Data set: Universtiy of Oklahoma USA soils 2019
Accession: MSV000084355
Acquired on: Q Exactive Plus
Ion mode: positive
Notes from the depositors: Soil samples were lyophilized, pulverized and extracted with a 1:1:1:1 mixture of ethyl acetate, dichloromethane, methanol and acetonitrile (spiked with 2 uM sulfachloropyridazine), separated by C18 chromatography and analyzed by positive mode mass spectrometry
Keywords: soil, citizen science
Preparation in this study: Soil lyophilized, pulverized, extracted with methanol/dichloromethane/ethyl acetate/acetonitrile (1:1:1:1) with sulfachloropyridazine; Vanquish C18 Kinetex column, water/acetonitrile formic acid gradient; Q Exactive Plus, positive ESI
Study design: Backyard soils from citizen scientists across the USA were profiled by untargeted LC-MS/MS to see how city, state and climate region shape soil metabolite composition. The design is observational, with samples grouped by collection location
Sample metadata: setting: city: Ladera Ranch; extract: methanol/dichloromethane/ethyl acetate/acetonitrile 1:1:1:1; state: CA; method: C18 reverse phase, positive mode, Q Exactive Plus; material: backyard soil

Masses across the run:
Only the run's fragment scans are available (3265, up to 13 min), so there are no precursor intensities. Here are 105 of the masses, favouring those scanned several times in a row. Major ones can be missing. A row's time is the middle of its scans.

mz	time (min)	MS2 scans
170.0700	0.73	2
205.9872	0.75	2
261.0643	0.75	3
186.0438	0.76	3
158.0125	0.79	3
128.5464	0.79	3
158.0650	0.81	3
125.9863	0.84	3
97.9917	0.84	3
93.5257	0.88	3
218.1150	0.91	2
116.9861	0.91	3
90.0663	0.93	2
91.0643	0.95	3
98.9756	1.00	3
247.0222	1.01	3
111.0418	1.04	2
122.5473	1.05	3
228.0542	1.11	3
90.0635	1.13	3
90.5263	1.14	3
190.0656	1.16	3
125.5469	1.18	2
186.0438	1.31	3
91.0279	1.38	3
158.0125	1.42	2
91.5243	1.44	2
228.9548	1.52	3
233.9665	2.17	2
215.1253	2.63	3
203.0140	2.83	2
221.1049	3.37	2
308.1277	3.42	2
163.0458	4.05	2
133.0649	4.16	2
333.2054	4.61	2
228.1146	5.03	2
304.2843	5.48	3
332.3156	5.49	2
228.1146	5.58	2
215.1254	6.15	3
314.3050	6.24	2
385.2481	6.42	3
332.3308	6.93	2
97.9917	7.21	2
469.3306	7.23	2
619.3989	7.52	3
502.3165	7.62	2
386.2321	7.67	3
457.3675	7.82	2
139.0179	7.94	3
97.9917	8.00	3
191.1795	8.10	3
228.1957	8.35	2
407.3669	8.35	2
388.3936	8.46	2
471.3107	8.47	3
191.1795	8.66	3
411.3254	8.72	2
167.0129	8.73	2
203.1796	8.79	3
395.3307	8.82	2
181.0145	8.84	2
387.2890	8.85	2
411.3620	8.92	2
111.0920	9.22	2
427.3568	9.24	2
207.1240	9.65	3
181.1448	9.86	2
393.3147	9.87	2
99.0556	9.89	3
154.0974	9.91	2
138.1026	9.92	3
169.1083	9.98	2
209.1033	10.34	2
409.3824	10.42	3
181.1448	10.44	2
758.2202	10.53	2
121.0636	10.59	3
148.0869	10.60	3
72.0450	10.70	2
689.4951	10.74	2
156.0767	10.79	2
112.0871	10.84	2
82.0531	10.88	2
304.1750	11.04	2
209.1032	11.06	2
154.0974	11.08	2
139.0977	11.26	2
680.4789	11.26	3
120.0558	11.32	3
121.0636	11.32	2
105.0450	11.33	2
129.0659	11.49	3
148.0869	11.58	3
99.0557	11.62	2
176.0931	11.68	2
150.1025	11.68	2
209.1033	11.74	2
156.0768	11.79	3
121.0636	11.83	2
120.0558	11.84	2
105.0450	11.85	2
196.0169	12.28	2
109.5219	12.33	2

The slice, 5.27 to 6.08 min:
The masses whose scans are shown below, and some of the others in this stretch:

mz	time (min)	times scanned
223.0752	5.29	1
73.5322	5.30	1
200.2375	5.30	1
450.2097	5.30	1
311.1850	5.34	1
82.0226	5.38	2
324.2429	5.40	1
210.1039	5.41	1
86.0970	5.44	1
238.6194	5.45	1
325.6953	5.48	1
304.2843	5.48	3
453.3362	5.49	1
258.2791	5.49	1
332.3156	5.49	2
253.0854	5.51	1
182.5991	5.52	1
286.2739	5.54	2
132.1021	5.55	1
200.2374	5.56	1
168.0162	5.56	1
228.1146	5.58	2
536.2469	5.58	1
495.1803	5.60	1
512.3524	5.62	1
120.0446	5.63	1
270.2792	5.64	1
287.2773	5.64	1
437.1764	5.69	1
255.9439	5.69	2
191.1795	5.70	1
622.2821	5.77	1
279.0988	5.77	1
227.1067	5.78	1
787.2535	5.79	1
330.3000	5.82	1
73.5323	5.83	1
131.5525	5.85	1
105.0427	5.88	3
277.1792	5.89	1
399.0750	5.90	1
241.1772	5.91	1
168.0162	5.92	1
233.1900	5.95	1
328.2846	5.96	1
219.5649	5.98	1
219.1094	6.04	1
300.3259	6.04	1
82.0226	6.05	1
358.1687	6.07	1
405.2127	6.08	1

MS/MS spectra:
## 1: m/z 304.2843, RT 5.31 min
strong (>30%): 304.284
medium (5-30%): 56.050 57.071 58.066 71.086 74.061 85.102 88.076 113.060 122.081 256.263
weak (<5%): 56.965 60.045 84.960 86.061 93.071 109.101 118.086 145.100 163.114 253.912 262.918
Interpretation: Likely formula C17H37NO3 ([M+H]+, ion C17H38NO3+). Class: Organonitrogen compounds.
Ranked candidates for C17H37NO3 [M+H]+:
- N,N-bis(2-hydroxyethyl)tridecan-1-amine oxide, CCCCCCCCCCCCC[N+]([O-])(CCO)CCO (49%)
- other (51%)
Annotated peaks:
- 56.050 C3H6N+
- 57.071 C4H9+
- 58.066 C3H8N+
- 71.086 C5H11+
- 74.061 C3H8NO+
- 85.102 C6H13+
- 88.076 C4H10NO+
- 113.060 C6H9O2+
- 118.086 C5H12NO2+ (loss of C12H26O)
- 122.081 C4H12NO3+ (loss of C13H26)
- 256.263 C16H34NO+ (loss of CH4O2)
- 304.284 precursor

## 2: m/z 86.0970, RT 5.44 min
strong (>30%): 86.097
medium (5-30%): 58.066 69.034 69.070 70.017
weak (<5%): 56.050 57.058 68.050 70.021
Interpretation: Losses from the precursor: NH3 to 69.070, C2H4 to 58.066. Low-mass fragments fit 69.070 C5H9+, 58.066 C3H8N+, 56.050 C3H6N+.

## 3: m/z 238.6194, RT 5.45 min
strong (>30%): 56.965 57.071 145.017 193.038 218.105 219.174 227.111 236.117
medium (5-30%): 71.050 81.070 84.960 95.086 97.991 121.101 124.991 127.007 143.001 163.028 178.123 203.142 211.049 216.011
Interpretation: Not annotated.

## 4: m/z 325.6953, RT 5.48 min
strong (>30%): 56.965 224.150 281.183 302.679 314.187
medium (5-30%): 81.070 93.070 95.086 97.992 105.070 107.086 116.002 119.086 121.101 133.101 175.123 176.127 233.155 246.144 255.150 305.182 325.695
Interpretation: Low-mass fragments fit 121.101 C9H13+, 119.086 C9H11+, 107.086 C8H11+, 105.070 C8H9+, 95.086 C7H11+, 93.070 C7H9+, 81.070 C6H9+.

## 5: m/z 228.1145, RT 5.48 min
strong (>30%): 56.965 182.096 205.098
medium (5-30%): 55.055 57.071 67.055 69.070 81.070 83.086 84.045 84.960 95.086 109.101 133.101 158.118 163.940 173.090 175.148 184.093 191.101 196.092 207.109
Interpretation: Low-mass fragments fit 133.101 C10H13+, 109.101 C8H13+, 95.086 C7H11+, 84.045 C4H6NO+, 83.086 C6H11+, 81.070 C6H9+, 69.070 C5H9+, 67.055 C5H7+, 57.071 C4H9+, 55.055 C4H7+. Often a marker: 84.045 (glutamate or glutamine fragment); isomers are possible.

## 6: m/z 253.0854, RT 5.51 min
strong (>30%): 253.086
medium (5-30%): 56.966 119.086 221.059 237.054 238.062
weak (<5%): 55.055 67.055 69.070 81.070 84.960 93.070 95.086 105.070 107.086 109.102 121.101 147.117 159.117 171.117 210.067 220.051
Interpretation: Ion formula probably C16H13O3+.
Annotated peaks:
- 55.055 C4H7+ (loss of C12H6O3)
- 67.055 C5H7+ (loss of C11H6O3)
- 105.070 C8H9+ (loss of C8H4O3)
- 210.067 C14H10O2+•
- 220.051 C15H8O2+•
- 221.059 C15H9O2+ (loss of CH4O)
- 237.054 C15H9O3+ (loss of CH4)
- 238.062 C15H10O3+•
- 253.086 precursor

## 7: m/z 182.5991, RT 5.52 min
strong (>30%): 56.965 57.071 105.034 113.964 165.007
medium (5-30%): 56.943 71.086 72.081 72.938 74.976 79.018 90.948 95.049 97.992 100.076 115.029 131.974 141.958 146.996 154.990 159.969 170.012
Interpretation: Not annotated.

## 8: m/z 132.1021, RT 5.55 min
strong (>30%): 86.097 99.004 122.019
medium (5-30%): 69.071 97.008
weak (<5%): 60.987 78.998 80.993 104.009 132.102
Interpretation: Likely formula C6H13NO2 ([M+H]+, ion C6H14NO2+). Much of the strong signal is not assigned to this ion.

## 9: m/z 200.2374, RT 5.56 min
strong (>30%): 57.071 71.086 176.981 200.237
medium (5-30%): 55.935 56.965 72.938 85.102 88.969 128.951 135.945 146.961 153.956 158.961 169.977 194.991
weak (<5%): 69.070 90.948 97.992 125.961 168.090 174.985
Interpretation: Ion formula probably C13H30N+. This spectrum alone may not be enough to confirm it.

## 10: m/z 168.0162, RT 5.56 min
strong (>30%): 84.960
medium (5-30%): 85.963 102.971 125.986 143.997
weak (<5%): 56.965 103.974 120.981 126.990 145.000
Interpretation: Reads as inorganic or metal-containing ion.

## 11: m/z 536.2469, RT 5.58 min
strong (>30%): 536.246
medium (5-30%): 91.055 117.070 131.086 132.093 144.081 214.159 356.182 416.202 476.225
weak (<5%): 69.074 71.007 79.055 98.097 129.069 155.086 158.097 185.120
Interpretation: Candidate ion formulas, none certain: C25H39NNaO10+, score 0.41. Low-mass fragments fit 158.097 C11H12N+, 155.086 C12H11+, 144.081 C10H10N+, 131.086 C10H11+, 129.069 C10H9+, 117.070 C9H9+, 98.097 C6H12N+, 91.055 C7H7+, 79.055 C6H7+. Often a marker: 91.055 (benzyl or tropylium); isomers are possible.

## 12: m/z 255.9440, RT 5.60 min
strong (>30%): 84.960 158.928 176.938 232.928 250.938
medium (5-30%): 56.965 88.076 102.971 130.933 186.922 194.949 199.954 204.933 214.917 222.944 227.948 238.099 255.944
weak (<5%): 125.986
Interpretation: Reads as inorganic or metal-containing ion.

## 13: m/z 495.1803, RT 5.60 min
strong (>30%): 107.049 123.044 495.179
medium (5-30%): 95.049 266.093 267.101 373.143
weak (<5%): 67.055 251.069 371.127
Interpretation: Candidate ion formulas, none certain: C23H31N2O8S+, score 0.08. Low-mass fragments fit 123.044 C7H7O2+, 107.049 C7H7O+, 95.049 C6H7O+.

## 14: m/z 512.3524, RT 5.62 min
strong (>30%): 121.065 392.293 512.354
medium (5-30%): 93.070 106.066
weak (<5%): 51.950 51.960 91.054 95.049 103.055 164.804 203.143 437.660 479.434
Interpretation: Low-mass fragments fit 121.065 C8H9O+, 106.066 C7H8N+, 103.055 C8H7+, 93.070 C7H9+.

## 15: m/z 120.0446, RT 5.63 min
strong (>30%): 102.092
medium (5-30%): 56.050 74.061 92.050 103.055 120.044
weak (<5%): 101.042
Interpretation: Low-mass fragments fit 92.050 C6H6N+, 56.050 C3H6N+.

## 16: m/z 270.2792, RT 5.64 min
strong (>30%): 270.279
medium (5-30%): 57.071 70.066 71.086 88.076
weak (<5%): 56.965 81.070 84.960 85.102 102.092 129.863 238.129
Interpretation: Composition C17H36NO+; not identified further.
Annotated peaks:
- 57.071 C4H9+
- 70.066 C4H8N+
- 71.086 C5H11+ (loss of C12H25NO)
- 81.070 C6H9+
- 85.102 C6H13+ (loss of C11H23NO)
- 88.076 C4H10NO+ (loss of C13H26)
- 102.092 C5H12NO+ (loss of C12H24)
- 270.279 precursor

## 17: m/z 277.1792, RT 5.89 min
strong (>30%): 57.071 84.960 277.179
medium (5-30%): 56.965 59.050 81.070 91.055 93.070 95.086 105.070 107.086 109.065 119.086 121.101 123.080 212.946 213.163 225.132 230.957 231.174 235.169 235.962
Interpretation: Ion formula probably C17H25O3+.
Annotated peaks:
- 57.071 C4H9+
- 59.050 C3H7O+
- 81.070 C6H9+ (loss of C11H16O3)
- 91.055 C7H7+ (loss of C10H18O3)
- 93.070 C7H9+ (loss of C10H16O3)
- 95.086 C7H11+ (loss of C10H14O3)
- 105.070 C8H9+ (loss of C9H16O3)
- 107.086 C8H11+ (loss of C9H14O3)
- 109.065 C7H9O+ (loss of C10H16O2)
- 119.086 C9H11+ (loss of C8H14O3)
- 121.101 C9H13+ (loss of C8H12O3)
- 123.080 C8H11O+ (loss of C9H14O2)
- 213.163 C16H21+ (loss of CH2O2 + H2O)
- 231.174 C16H23O+ (loss of CH2O2)
- 235.169 C15H23O2+ (loss of C2H2O)
- 277.179 precursor

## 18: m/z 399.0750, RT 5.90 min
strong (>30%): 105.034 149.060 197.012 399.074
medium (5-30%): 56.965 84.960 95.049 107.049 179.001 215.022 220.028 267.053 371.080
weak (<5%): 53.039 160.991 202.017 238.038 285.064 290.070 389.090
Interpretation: Losses from the precursor: CO to 371.080. Low-mass fragments fit 107.049 C7H7O+, 95.049 C6H7O+.

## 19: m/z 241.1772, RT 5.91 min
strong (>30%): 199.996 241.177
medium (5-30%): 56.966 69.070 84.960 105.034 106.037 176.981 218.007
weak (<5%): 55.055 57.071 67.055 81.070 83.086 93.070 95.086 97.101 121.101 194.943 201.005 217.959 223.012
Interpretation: Ion formula probably C12H26NaO3+. This spectrum alone may not be enough to confirm it.

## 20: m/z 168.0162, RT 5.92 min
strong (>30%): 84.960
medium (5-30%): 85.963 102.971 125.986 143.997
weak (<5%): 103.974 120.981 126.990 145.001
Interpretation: Reads as inorganic or metal-containing ion.

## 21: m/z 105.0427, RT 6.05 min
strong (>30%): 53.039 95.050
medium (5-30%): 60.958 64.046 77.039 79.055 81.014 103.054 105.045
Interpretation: Low-mass fragments fit 53.039 C4H5+.

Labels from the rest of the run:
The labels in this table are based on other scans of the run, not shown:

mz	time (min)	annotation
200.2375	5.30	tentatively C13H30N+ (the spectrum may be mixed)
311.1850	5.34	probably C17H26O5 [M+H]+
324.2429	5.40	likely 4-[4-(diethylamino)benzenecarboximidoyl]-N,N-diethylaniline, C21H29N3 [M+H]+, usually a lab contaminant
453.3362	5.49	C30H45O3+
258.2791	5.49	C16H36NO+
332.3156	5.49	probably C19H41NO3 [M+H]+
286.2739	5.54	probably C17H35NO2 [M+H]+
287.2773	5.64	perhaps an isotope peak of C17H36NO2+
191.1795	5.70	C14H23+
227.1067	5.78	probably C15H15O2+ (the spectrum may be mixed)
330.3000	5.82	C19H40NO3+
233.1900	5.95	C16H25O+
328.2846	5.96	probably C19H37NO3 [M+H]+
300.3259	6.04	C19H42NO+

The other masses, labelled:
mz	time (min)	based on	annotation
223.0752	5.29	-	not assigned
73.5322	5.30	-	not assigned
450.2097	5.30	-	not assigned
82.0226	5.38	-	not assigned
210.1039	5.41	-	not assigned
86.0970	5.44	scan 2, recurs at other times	not assigned (perhaps background, or a peak's tail)
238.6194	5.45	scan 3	not assigned
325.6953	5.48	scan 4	not assigned
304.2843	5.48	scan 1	probably C17H37NO3 [M+H]+
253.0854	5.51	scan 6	tentatively C16H13O3+
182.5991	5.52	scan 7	not assigned
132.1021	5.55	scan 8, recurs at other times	probably C6H13NO2 [M+H]+ (the spectrum may be mixed) (perhaps background, or a peak's tail)
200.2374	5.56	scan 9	tentatively C13H30N+
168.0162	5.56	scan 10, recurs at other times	probably an inorganic or metal-containing ion (perhaps background, or a peak's tail)
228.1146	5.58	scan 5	not assigned
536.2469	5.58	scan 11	not assigned
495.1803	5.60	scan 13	not assigned
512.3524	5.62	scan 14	not assigned
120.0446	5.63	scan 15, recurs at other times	not assigned (perhaps background, or a peak's tail)
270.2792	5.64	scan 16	C17H36NO+
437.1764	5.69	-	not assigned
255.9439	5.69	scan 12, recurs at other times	probably an inorganic or metal-containing ion (perhaps background, or a peak's tail)
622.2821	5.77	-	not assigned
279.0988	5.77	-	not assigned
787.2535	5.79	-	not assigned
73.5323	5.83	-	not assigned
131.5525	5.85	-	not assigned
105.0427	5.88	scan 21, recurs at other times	not assigned (perhaps background, or a peak's tail)
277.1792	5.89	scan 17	tentatively C17H25O3+
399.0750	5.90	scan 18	not assigned
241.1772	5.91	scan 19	tentatively C12H26NaO3+
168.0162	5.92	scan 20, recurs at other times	probably an inorganic or metal-containing ion (perhaps background, or a peak's tail)
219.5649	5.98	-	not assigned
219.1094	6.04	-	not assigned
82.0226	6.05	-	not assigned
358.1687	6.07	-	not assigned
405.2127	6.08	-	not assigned